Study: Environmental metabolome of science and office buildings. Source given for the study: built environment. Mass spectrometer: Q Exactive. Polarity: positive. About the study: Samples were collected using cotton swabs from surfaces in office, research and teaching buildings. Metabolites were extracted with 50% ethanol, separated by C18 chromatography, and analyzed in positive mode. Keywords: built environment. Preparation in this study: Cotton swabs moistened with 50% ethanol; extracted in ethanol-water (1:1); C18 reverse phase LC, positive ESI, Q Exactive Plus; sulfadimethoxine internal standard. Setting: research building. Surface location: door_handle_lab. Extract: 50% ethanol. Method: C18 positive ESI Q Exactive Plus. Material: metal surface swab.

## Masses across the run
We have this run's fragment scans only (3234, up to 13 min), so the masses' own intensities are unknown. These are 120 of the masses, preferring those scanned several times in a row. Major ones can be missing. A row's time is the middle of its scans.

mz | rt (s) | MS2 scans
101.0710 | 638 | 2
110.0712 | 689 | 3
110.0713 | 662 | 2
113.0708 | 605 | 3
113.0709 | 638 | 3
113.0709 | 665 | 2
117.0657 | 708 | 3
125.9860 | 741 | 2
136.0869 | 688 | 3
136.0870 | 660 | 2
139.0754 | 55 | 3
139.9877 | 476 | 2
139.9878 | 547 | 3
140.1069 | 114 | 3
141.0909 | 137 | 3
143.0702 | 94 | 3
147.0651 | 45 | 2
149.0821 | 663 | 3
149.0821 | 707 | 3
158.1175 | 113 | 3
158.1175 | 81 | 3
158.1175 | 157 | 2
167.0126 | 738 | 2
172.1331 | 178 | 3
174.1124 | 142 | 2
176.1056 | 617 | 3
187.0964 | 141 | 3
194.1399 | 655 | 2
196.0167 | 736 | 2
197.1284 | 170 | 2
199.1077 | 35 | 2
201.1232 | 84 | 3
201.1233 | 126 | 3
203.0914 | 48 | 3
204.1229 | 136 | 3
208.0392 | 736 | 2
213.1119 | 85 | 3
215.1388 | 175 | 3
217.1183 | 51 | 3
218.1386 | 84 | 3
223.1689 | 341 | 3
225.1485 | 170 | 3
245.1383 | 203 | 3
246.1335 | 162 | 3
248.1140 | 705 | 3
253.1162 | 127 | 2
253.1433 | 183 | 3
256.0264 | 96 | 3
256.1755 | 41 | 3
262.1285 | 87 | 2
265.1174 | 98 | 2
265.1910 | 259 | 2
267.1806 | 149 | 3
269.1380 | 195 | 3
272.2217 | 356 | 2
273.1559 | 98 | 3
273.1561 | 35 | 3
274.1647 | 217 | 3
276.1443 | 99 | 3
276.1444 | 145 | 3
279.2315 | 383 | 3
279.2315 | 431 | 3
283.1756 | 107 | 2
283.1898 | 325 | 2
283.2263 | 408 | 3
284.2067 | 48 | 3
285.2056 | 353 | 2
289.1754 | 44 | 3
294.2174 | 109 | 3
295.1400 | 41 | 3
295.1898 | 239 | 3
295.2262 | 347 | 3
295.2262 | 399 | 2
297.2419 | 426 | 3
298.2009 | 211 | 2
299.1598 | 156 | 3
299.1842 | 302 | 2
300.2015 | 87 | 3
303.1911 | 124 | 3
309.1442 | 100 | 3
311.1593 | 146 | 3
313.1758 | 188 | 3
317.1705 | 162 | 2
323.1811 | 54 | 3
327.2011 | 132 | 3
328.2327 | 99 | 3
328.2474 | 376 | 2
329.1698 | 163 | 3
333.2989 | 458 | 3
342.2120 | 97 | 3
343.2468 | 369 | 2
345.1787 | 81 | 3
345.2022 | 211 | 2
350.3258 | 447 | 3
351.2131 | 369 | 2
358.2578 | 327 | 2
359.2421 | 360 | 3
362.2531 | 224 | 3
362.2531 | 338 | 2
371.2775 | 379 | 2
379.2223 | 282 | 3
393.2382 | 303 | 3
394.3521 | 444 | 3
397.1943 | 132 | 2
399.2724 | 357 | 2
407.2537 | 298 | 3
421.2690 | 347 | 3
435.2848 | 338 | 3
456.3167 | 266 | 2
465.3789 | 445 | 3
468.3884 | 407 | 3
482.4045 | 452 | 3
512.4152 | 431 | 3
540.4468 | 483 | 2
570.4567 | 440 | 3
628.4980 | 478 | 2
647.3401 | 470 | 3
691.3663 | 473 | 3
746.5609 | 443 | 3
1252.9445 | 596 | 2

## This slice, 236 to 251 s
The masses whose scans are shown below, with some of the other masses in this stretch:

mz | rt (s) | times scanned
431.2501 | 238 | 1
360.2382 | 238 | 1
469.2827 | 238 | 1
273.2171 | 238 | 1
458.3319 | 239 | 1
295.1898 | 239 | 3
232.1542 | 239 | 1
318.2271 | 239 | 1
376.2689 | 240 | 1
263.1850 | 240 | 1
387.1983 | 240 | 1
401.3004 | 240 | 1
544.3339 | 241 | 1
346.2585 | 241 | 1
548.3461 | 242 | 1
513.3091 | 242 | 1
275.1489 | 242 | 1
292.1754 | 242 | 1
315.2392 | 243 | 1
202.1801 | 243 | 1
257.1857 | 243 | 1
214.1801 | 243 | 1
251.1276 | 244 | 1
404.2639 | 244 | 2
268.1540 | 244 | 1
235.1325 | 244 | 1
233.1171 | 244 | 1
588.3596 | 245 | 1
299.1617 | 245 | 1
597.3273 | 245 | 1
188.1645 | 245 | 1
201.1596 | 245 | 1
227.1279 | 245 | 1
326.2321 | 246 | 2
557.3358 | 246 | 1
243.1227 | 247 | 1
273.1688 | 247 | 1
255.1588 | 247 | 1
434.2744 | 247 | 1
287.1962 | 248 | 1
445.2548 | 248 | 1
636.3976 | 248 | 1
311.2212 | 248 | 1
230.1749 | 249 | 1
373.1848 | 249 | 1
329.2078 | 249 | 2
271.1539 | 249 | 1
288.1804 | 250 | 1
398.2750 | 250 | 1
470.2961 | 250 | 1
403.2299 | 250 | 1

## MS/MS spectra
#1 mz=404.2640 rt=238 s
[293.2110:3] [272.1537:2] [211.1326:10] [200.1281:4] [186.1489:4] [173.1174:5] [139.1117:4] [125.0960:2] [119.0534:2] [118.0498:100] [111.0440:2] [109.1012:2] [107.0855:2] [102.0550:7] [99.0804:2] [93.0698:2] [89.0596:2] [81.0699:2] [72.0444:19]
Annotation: Formula only (level 4): ion C20H38NO7+; adduct uncertain.
Annotated peaks:
- 211.1326 = C12H19O3+
- 186.1489 = C10H20NO2+
- 173.1174 = C9H17O3+

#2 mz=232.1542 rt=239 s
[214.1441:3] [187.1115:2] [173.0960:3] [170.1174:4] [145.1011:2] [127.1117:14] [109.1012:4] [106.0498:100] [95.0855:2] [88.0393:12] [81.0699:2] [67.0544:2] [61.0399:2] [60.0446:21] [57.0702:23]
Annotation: Composition C11H22NO4+; not identified further. Class: Carboxylic acids and derivatives.
Annotated peaks:
- 127.1117 = C8H15O+
- 109.1012 = C8H13+
- 106.0498 = C3H8NO3+
- 88.0393 = C3H6NO2+
- 60.0446 = C2H6NO+
- 57.0702 = C4H9+

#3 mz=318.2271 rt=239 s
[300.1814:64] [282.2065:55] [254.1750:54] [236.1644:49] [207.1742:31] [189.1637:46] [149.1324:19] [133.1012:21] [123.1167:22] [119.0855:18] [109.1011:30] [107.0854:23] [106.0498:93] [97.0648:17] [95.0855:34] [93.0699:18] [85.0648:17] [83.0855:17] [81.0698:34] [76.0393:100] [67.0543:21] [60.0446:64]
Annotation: Tentative composition C16H32NO5+.
Annotated peaks:
- 282.2065 = C16H28NO3+ (loss of 2 H2O)
- 254.1750 = C14H24NO3+
- 236.1644 = C14H22NO2+
- 207.1742 = C14H23O+
- 189.1637 = C14H21+
- 149.1324 = C11H17+
- 133.1012 = C10H13+
- 123.1167 = C9H15+
- 119.0855 = C9H11+
- 109.1011 = C8H13+
- 107.0854 = C8H11+
- 106.0498 = C3H8NO3+
- 97.0648 = C6H9O+
- 95.0855 = C7H11+
- 93.0699 = C7H9+
- 85.0648 = C5H9O+
- 83.0855 = C6H11+
- 81.0698 = C6H9+
- 76.0393 = C2H6NO2+
- 67.0543 = C5H7+
- 60.0446 = C2H6NO+

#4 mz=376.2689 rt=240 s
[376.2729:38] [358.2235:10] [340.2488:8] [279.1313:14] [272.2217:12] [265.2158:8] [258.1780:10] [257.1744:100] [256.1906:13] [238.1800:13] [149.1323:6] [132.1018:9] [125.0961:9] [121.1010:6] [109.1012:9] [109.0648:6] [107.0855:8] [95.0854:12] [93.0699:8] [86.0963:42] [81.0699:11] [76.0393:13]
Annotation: Tentative composition C19H38NO6+.
Annotated peaks:
- 376.2729 = precursor
- 340.2488 = C19H34NO4+ (loss of 2 H2O)
- 272.2217 = C15H30NO3+
- 265.2158 = C17H29O2+
- 257.1744 = C14H25O4+
- 256.1906 = C14H26NO3+
- 149.1323 = C11H17+
- 132.1018 = C6H14NO2+
- 125.0961 = C8H13O+
- 121.1010 = C9H13+
- 109.1012 = C8H13+
- 109.0648 = C7H9O+
- 107.0855 = C8H11+
- 95.0854 = C7H11+
- 93.0699 = C7H9+
- 86.0963 = C5H12N+
- 81.0699 = C6H9+
- 76.0393 = C2H6NO2+

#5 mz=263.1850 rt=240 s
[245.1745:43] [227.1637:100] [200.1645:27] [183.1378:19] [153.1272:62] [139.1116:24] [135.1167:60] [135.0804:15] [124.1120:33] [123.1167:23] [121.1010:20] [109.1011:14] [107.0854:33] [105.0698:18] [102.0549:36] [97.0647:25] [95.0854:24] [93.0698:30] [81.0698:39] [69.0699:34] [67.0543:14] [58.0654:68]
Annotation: Tentatively the lipid MG 10:0;O (C13H26O5, [M+H]+).
Annotated peaks:
- 245.1745 = C13H25O4+ (loss of H2O)
- 227.1637 = C13H23O3+ (loss of 2 H2O)
- 183.1378 = C11H19O2+
- 153.1272 = C10H17O+
- 139.1116 = C9H15O+
- 135.1167 = C10H15+
- 135.0804 = C9H11O+
- 123.1167 = C9H15+
- 121.1010 = C9H13+
- 109.1011 = C8H13+
- 107.0854 = C8H11+
- 105.0698 = C8H9+
- 97.0647 = C6H9O+
- 95.0854 = C7H11+
- 93.0698 = C7H9+
- 81.0698 = C6H9+
- 69.0699 = C5H9+
- 67.0543 = C5H7+

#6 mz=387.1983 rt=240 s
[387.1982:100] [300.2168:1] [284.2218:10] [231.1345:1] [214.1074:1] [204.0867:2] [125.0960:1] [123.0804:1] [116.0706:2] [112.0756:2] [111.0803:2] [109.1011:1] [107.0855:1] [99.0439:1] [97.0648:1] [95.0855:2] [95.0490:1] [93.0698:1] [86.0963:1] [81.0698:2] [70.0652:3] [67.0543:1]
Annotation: By mass alone: 125.0960 C8H13O+, 123.0804 C8H11O+, 116.0706 C5H10NO2+, 112.0756 C6H10NO+, 111.0803 C7H11O+, 109.1011 C8H13+, 107.0855 C8H11+, 99.0439 C5H7O2+, 97.0648 C6H9O+, 95.0855 C7H11+, 95.0490 C6H7O+, 93.0698 C7H9+, 86.0963 C5H12N+, 81.0698 C6H9+, 70.0652 C4H8N+, 67.0543 C5H7+. Possible markers: 70.0652 (proline immonium).

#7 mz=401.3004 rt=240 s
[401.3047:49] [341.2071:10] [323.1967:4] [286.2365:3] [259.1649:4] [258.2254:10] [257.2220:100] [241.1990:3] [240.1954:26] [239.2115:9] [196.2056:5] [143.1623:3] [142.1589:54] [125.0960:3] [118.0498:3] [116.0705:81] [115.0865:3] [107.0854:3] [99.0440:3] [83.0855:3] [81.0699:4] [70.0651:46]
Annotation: Tentative composition C21H41N2O5+. Class: Carboxylic acids and derivatives.
Annotated peaks:
- 401.3047 = precursor
- 257.2220 = C14H29N2O2+
- 240.1954 = C14H26NO2+
- 239.2115 = C14H27N2O+
- 196.2056 = C13H26N+
- 142.1589 = C9H20N+
- 116.0705 = C5H10NO2+
- 70.0651 = C4H8N+

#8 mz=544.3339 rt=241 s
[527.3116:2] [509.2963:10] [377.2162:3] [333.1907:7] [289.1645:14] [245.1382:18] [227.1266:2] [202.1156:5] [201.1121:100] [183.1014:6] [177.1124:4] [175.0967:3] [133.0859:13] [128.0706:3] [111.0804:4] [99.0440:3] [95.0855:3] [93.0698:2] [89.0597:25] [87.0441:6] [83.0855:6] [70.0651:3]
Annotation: [M+NH4]+ of C24H46O12; best candidate, uncertain: O=C(CCCCCCC(=O)OCCOCCOCCOCCO)OCCOCCOCCOCCO. Class: Fatty Acyls.
Structure candidates for C24H46O12 [M+NH4]+, most likely first:
- O=C(CCCCCCC(=O)OCCOCCOCCOCCO)OCCOCCOCCOCCO 0.61
- none of these 0.39
Annotated peaks:
- 509.2963 = C24H45O11+ (loss of H2O + NH3)
- 289.1645 = C14H25O6+
- 245.1382 = C12H21O5+
- 201.1121 = C10H17O4+
- 183.1014 = C10H15O3+
- 177.1124 = C8H17O4+
- 133.0859 = C6H13O3+
- 111.0804 = C7H11O+
- 89.0597 = C4H9O2+
- 87.0441 = C4H7O2+
- 83.0855 = C6H11+

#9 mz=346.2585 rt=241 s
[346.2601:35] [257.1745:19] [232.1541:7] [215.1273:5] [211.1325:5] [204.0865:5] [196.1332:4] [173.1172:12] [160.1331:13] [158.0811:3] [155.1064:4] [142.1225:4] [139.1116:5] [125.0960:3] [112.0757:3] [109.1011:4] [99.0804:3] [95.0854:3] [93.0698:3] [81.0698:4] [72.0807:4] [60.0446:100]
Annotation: Tentative composition C18H36NO5+. A better scan would help confirm this.
Annotated peaks:
- 346.2601 = precursor
- 257.1745 = C14H25O4+ (loss of C4H11NO)
- 232.1541 = C11H22NO4+
- 215.1273 = C11H19O4+
- 204.0865 = C8H14NO5+
- 173.1172 = C9H17O3+
- 160.1331 = C8H18NO2+
- 155.1064 = C9H15O2+
- 142.1225 = C8H16NO+
- 139.1116 = C9H15O+
- 109.1011 = C8H13+
- 60.0446 = C2H6NO+

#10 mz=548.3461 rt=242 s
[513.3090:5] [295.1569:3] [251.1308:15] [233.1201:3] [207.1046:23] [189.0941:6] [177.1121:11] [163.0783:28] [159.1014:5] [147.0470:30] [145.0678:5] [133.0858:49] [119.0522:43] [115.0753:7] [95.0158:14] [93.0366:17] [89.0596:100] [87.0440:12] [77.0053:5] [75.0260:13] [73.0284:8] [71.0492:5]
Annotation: By mass alone: 159.1014 C8H15O3+, 133.0858 C6H13O3+, 115.0753 C6H11O2+, 89.0596 C4H9O2+, 87.0440 C4H7O2+, 73.0284 C3H5O2+, 71.0492 C4H7O+. Possible markers: 133.0858 (polyethylene glycol unit), 89.0596 (polyethylene glycol unit).

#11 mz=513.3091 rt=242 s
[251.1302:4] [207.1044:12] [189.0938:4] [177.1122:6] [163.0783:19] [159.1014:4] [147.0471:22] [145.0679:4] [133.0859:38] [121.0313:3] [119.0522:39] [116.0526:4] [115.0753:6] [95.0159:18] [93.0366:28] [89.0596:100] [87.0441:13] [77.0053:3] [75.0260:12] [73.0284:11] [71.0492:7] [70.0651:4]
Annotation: By mass alone: 133.0859 C6H13O3+, 115.0753 C6H11O2+, 89.0596 C4H9O2+, 87.0441 C4H7O2+, 73.0284 C3H5O2+, 71.0492 C4H7O+. Possible markers: 133.0859 (polyethylene glycol unit), 89.0596 (polyethylene glycol unit). Ranked ion formulas (unconfirmed): C24H49O9S+ 0.27; C25H45N4O5S+ 0.12.

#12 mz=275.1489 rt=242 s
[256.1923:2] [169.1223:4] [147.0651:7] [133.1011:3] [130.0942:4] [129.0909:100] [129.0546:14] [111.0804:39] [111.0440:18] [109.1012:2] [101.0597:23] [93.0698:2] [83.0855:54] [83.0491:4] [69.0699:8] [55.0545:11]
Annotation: Ion C13H23O6+, likely [M+H]+ of C13H22O6; structure open.
Annotated peaks:
- 147.0651 = C6H11O4+
- 129.0909 = C7H13O2+
- 129.0546 = C6H9O3+
- 111.0804 = C7H11O+
- 111.0440 = C6H7O2+
- 101.0597 = C5H9O2+
- 83.0855 = C6H11+
- 69.0699 = C5H9+
- 55.0545 = C4H7+

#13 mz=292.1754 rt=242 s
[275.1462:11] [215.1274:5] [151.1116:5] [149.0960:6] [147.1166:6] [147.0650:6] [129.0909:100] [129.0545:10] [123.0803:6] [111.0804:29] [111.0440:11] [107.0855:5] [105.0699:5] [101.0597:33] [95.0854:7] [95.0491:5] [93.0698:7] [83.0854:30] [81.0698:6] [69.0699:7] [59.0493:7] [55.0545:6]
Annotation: Appears at about the same time as scan 12, and the two masses fit one molecule, C13H22O6, as [M+H]+ there and [M+NH4]+ here. So this ion is probably C13H26NO6+.
Annotated peaks:
- 215.1274 = C11H19O4+ (loss of C2H7NO2)
- 151.1116 = C10H15O+
- 149.0960 = C10H13O+
- 147.1166 = C11H15+
- 147.0650 = C6H11O4+
- 129.0909 = C7H13O2+
- 129.0545 = C6H9O3+
- 123.0803 = C8H11O+
- 111.0804 = C7H11O+
- 111.0440 = C6H7O2+
- 107.0855 = C8H11+
- 105.0699 = C8H9+
- 101.0597 = C5H9O2+
- 95.0854 = C7H11+
- 95.0491 = C6H7O+
- 93.0698 = C7H9+
- 83.0854 = C6H11+
- 81.0698 = C6H9+
- 69.0699 = C5H9+
- 59.0493 = C3H7O+
- 55.0545 = C4H7+

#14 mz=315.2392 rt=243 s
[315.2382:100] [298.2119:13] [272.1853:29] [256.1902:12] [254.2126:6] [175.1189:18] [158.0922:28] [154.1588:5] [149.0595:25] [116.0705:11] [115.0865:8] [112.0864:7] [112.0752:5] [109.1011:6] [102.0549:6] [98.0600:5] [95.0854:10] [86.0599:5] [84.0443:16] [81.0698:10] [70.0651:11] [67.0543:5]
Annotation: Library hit: CCCCCCCCC(=O)NC(CCCNC(=N)N)C(=O)O; C15H30N4O3; [M+H]+.
Annotated peaks:
- 315.2382 = precursor
- 298.2119 = C15H28N3O3+ (loss of NH3)
- 256.1902 = C14H26NO3+ (*CCCC(NC(=O)CCCCCCCC)C(=O)O)
- 175.1189 = C6H15N4O2+ (*NC(CCCNC(=N)N)C(=O)O)
- 158.0922 = C6H12N3O2+ (*C(CCCNC(=N)N)C(=O)O)
- 154.1588 = C10H20N+
- 149.0595 = C9H9O2+
- 116.0705 = C5H10NO2+
- 115.0865 = C5H11N2O+
- 112.0864 = C5H10N3+
- 112.0752 = C6H10NO+
- 109.1011 = C8H13+
- 102.0549 = C4H8NO2+
- 98.0600 = C5H8NO+
- 95.0854 = C7H11+
- 86.0599 = C4H8NO+
- 84.0443 = C4H6NO+
- 81.0698 = C6H9+
- 70.0651 = C4H8N+
- 67.0543 = C5H7+

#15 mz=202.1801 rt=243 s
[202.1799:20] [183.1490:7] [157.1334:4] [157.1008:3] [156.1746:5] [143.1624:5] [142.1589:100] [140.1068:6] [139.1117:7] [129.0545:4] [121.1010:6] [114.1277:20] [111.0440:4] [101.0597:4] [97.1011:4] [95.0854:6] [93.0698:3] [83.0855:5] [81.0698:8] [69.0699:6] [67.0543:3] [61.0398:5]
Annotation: Ion C11H24NO2+, likely [M+H]+ of C11H23NO2; structure open.
Annotated peaks:
- 202.1799 = precursor
- 156.1746 = C10H22N+ (loss of CH2O2)
- 142.1589 = C9H20N+ (loss of C2H4O2)
- 140.1068 = C8H14NO+
- 139.1117 = C9H15O+
- 121.1010 = C9H13+
- 114.1277 = C7H16N+ (loss of C4H8O2)
- 95.0854 = C7H11+
- 83.0855 = C6H11+
- 81.0698 = C6H9+
- 69.0699 = C5H9+

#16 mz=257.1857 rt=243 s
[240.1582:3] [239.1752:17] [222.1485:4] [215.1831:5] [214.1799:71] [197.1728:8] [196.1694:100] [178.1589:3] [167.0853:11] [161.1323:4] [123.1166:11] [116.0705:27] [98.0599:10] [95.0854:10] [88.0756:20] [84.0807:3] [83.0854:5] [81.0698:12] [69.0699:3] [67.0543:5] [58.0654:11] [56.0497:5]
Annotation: Ion C13H25N2O3+, likely [M+H]+ of C13H24N2O3; structure open.
Annotated peaks:
- 239.1752 = C13H23N2O2+ (loss of H2O)
- 222.1485 = C13H20NO2+ (loss of H2O + NH3)
- 214.1799 = C12H24NO2+ (loss of HNCO)
- 196.1694 = C12H22NO+ (loss of CH3NO2)
- 161.1323 = C12H17+
- 123.1166 = C9H15+
- 116.0705 = C5H10NO2+
- 98.0599 = C5H8NO+
- 95.0854 = C7H11+
- 88.0756 = C4H10NO+
- 83.0854 = C6H11+
- 81.0698 = C6H9+
- 67.0543 = C5H7+
- 58.0654 = C3H8N+
- 56.0497 = C3H6N+

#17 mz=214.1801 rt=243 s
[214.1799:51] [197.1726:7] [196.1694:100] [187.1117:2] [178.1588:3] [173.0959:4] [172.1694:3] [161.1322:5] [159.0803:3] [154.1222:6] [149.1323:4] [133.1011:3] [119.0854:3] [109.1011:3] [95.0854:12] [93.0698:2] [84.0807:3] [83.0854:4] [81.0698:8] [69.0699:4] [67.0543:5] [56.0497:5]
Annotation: Composition C12H24NO2+; not identified further.
Annotated peaks:
- 214.1799 = precursor
- 196.1694 = C12H22NO+ (loss of H2O)
- 161.1322 = C12H17+ (loss of 2 H2O + NH3)
- 154.1222 = C9H16NO+ (loss of C3H8O)
- 95.0854 = C7H11+
- 83.0854 = C6H11+
- 81.0698 = C6H9+
- 67.0543 = C5H7+
- 56.0497 = C3H6N+

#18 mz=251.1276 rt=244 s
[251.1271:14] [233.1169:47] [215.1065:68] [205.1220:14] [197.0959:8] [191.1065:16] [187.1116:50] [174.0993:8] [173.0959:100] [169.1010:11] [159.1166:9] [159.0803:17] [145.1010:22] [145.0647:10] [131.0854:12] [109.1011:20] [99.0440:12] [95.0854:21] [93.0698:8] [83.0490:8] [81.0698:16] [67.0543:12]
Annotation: Composition C14H19O4+; not identified further.
Annotated peaks:
- 251.1271 = precursor
- 233.1169 = C14H17O3+ (loss of H2O)
- 215.1065 = C14H15O2+ (loss of 2 H2O)
- 205.1220 = C13H17O2+ (loss of CH2O2)
- 197.0959 = C14H13O+ (loss of 3 H2O)
- 191.1065 = C12H15O2+ (loss of C2H4O2)
- 187.1116 = C13H15O+ (loss of CH2O2 + H2O)
- 173.0959 = C12H13O+ (loss of C2H6O3)
- 169.1010 = C13H13+
- 159.1166 = C12H15+ (loss of C2H4O4)
- 159.0803 = C11H11O+ (loss of C3H8O3)
- 145.1010 = C11H13+
- 145.0647 = C10H9O+
- 131.0854 = C10H11+
- 109.1011 = C8H13+
- 99.0440 = C5H7O2+
- 95.0854 = C7H11+
- 93.0698 = C7H9+
- 83.0490 = C5H7O+
- 81.0698 = C6H9+
- 67.0543 = C5H7+

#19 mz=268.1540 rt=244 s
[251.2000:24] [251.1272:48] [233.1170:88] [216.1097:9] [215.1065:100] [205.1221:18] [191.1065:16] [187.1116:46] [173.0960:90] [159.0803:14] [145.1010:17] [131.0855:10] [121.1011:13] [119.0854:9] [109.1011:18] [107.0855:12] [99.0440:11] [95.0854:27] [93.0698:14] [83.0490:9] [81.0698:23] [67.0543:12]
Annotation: Composition C14H22NO4+; not identified further.
Annotated peaks:
- 251.1272 = C14H19O4+ (loss of NH3)
- 233.1170 = C14H17O3+ (loss of H2O + NH3)
- 215.1065 = C14H15O2+ (loss of 2 H2O + NH3)
- 205.1221 = C13H17O2+ (loss of CH5NO2)
- 191.1065 = C12H15O2+ (loss of C2H7NO2)
- 187.1116 = C13H15O+
- 173.0960 = C12H13O+
- 159.0803 = C11H11O+
- 145.1010 = C11H13+
- 131.0855 = C10H11+
- 121.1011 = C9H13+
- 119.0854 = C9H11+
- 109.1011 = C8H13+
- 107.0855 = C8H11+
- 99.0440 = C5H7O2+
- 95.0854 = C7H11+
- 93.0698 = C7H9+
- 83.0490 = C5H7O+
- 81.0698 = C6H9+
- 67.0543 = C5H7+

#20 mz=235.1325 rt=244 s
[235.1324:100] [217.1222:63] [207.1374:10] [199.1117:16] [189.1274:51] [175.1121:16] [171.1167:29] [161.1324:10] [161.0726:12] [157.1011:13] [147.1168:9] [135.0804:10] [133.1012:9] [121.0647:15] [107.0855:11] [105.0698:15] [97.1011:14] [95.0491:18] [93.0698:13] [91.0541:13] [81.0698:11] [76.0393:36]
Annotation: Composition C14H19O3+; not identified further.
Annotated peaks:
- 235.1324 = precursor
- 217.1222 = C14H17O2+ (loss of H2O)
- 207.1374 = C13H19O2+ (loss of CO)
- 199.1117 = C14H15O+ (loss of 2 H2O)
- 189.1274 = C13H17O+ (loss of CH2O2)
- 175.1121 = C12H15O+ (loss of C2H4O2)
- 171.1167 = C13H15+ (loss of CH2O2 + H2O)
- 161.1324 = C12H17+ (loss of C2H2O3)
- 157.1011 = C12H13+ (loss of C2H6O3)
- 147.1168 = C11H15+ (loss of C3H4O3)
- 135.0804 = C9H11O+
- 133.1012 = C10H13+
- 121.0647 = C8H9O+
- 107.0855 = C8H11+
- 105.0698 = C8H9+
- 97.1011 = C7H13+
- 95.0491 = C6H7O+
- 93.0698 = C7H9+
- 91.0541 = C7H7+
- 81.0698 = C6H9+

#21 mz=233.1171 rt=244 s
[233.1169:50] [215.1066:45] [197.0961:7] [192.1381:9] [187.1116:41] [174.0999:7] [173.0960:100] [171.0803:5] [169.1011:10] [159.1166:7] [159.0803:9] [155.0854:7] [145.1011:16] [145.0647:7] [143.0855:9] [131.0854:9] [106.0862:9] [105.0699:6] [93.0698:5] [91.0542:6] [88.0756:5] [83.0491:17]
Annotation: Composition C14H17O3+; not identified further.
Annotated peaks:
- 233.1169 = precursor
- 215.1066 = C14H15O2+ (loss of H2O)
- 197.0961 = C14H13O+ (loss of 2 H2O)
- 187.1116 = C13H15O+ (loss of CH2O2)
- 173.0960 = C12H13O+ (loss of C2H4O2)
- 171.0803 = C12H11O+ (loss of C2H6O2)
- 169.1011 = C13H13+ (loss of CH2O2 + H2O)
- 159.1166 = C12H15+ (loss of C2H2O3)
- 159.0803 = C11H11O+ (loss of C3H6O2)
- 155.0854 = C12H11+ (loss of C2H6O3)
- 145.1011 = C11H13+ (loss of C3H4O3)
- 145.0647 = C10H9O+ (loss of C4H8O2)
- 143.0855 = C11H11+ (loss of C3H6O3)
- 131.0854 = C10H11+
- 105.0699 = C8H9+
- 93.0698 = C7H9+
- 91.0542 = C7H7+
- 83.0491 = C5H7O+

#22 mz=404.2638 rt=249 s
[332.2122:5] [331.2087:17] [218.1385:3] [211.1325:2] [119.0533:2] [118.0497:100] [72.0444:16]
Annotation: Tentative composition C20H38NO7+. This ion alone may not settle the call.
Annotated peaks:
- 118.0497 = C4H8NO3+
- 72.0444 = C3H6NO+

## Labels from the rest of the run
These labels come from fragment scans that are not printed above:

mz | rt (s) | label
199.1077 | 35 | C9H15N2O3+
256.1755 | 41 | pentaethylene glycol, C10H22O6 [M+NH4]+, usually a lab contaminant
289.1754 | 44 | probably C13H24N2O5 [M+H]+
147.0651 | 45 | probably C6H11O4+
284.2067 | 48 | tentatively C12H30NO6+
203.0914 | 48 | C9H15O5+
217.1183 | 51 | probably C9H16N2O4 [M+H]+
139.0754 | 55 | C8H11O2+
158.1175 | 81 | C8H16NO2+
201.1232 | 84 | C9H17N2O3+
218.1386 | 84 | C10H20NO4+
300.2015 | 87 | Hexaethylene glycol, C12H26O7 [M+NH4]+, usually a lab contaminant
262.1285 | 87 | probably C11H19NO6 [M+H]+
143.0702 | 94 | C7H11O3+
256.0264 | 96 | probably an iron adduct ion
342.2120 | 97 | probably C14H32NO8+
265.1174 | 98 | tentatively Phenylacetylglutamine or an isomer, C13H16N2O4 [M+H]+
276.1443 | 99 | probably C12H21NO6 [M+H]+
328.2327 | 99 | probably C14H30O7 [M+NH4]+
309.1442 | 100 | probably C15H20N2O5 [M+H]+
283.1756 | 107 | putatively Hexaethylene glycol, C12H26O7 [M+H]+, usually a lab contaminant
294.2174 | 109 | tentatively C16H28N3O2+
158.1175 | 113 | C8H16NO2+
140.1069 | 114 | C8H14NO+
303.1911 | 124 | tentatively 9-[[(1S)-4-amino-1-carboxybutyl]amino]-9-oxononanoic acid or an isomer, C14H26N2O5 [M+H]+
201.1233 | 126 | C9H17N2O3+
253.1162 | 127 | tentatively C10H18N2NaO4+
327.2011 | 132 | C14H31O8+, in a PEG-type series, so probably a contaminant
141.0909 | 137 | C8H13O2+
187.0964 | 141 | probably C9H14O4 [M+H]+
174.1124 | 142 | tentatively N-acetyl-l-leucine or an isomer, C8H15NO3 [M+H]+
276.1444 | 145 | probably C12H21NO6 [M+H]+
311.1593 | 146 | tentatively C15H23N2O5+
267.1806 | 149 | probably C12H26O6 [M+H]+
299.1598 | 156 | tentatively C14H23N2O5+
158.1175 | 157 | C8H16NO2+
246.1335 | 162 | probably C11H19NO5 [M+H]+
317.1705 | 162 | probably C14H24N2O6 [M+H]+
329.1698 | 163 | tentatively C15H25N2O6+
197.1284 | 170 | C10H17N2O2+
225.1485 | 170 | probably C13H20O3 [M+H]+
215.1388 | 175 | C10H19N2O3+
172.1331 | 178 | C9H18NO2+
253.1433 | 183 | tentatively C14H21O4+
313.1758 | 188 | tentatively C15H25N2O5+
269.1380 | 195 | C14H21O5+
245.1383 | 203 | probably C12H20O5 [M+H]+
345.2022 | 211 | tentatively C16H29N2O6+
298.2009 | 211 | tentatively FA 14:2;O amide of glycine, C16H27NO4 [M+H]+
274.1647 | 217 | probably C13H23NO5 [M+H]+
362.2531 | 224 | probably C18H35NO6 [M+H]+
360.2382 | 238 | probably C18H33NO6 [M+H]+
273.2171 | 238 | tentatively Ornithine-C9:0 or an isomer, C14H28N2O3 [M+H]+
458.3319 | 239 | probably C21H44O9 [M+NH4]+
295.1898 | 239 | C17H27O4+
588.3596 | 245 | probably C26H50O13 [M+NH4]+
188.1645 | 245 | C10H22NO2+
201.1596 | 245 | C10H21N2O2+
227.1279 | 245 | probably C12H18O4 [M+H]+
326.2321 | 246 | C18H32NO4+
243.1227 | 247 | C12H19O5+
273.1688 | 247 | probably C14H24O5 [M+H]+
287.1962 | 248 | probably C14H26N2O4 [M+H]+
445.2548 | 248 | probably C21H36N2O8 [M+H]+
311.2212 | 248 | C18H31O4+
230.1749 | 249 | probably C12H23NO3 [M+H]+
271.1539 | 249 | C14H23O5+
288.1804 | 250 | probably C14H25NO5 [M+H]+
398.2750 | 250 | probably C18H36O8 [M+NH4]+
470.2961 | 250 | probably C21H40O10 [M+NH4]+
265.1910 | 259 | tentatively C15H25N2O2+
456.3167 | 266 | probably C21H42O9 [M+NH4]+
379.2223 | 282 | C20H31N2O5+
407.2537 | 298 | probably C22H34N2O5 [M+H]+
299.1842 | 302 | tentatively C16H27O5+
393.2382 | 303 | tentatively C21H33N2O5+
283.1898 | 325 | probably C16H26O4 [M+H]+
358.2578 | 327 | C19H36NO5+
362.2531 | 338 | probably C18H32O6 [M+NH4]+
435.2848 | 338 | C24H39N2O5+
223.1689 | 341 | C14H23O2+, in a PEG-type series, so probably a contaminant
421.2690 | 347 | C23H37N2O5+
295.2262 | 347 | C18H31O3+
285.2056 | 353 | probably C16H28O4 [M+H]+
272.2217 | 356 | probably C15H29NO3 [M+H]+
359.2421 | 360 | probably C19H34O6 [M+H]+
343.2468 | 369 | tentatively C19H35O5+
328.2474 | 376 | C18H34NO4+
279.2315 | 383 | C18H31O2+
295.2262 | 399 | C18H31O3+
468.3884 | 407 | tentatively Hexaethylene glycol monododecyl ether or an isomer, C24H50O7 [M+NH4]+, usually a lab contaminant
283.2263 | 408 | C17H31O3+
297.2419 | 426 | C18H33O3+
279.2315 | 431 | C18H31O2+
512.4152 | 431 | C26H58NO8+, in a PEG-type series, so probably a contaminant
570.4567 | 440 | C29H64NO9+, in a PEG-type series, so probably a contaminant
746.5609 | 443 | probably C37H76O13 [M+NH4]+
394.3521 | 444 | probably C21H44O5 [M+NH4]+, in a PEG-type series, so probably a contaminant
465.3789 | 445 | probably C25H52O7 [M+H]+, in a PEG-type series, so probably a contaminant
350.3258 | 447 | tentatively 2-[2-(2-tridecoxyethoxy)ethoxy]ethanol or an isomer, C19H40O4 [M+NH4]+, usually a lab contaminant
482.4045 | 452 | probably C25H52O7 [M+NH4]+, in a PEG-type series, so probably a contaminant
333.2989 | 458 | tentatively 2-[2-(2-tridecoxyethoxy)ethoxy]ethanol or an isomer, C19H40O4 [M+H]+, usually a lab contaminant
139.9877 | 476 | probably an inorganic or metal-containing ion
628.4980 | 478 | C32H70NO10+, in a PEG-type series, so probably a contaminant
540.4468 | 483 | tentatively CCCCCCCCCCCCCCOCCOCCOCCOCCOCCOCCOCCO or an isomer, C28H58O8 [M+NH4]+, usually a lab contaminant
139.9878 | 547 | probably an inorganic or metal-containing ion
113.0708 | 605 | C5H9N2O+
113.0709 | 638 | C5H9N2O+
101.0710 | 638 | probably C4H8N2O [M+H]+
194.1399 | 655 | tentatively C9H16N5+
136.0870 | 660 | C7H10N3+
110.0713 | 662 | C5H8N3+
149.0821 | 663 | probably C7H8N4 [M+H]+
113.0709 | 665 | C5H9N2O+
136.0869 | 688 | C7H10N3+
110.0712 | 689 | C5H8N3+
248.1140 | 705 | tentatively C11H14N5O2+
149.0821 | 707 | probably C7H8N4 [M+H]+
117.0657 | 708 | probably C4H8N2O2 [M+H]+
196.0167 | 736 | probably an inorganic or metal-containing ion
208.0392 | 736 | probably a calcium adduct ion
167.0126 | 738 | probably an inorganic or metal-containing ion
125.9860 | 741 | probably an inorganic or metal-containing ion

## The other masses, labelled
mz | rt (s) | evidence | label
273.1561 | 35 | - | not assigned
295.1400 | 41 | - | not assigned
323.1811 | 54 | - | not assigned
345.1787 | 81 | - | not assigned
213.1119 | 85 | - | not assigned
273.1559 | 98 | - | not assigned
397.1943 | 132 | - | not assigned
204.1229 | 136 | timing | probably [M+NH4]+ of the molecule that gives 187.0964 (C9H14O4)
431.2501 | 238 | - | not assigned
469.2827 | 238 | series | probably a PEG-type polymer or detergent, in a series 44.026 Da apart in neutral mass
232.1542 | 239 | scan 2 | C11H22NO4+
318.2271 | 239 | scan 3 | tentatively C16H32NO5+
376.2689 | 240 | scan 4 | tentatively C19H38NO6+
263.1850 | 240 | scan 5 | tentatively MG 10:0;O, C13H26O5 [M+H]+
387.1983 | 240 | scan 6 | not assigned
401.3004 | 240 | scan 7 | tentatively C21H41N2O5+
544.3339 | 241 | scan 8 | tentatively O=C(CCCCCCC(=O)OCCOCCOCCOCCO)OCCOCCOCCOCCO, C24H46O12 [M+NH4]+, usually a lab contaminant
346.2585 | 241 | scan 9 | tentatively C18H36NO5+
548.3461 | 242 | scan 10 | not assigned
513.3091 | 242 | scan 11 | not assigned
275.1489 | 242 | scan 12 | probably C13H22O6 [M+H]+
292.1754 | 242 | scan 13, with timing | probably [M+NH4]+ of the molecule that gives 275.1489 (C13H22O6)
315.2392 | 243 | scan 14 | putatively CCCCCCCCC(=O)NC(CCCNC(=N)N)C(=O)O, C15H30N4O3 [M+H]+
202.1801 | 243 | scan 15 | probably C11H23NO2 [M+H]+
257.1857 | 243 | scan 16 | probably C13H24N2O3 [M+H]+
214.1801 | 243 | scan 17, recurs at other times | C12H24NO2+ (perhaps background, or a peak's tail)
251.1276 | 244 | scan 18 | C14H19O4+
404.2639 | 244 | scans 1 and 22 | C20H38NO7+
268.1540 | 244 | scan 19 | C14H22NO4+
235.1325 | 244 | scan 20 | C14H19O3+
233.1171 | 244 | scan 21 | C14H17O3+
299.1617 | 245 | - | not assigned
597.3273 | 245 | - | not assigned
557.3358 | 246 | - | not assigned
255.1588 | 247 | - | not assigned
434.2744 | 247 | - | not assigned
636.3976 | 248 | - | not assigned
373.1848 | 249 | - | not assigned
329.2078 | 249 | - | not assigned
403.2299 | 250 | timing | probably [M+Na]+ of the molecule that gives 398.2750 (C18H36O8)
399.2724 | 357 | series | probably a PEG-type polymer or detergent, in a series 44.026 Da apart in neutral mass
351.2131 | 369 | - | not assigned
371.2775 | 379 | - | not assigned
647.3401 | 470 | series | probably a PEG-type polymer or detergent, in a series 44.026 Da apart in neutral mass
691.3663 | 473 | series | probably a PEG-type polymer or detergent, in a series 44.026 Da apart in neutral mass
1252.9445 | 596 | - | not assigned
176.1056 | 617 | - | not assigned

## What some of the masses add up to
- At 141 s, 2 masses probably come from one molecule, C9H14O4: 187.0964 [M+H]+ and 204.1229 [M+NH4]+.
- At 242 s, 2 masses probably come from one molecule, C13H22O6: 275.1489 [M+H]+ and 292.1754 [M+NH4]+.
- At 250 s, 2 masses probably come from one molecule, C18H36O8: 398.2750 [M+NH4]+ and 403.2299 [M+Na]+.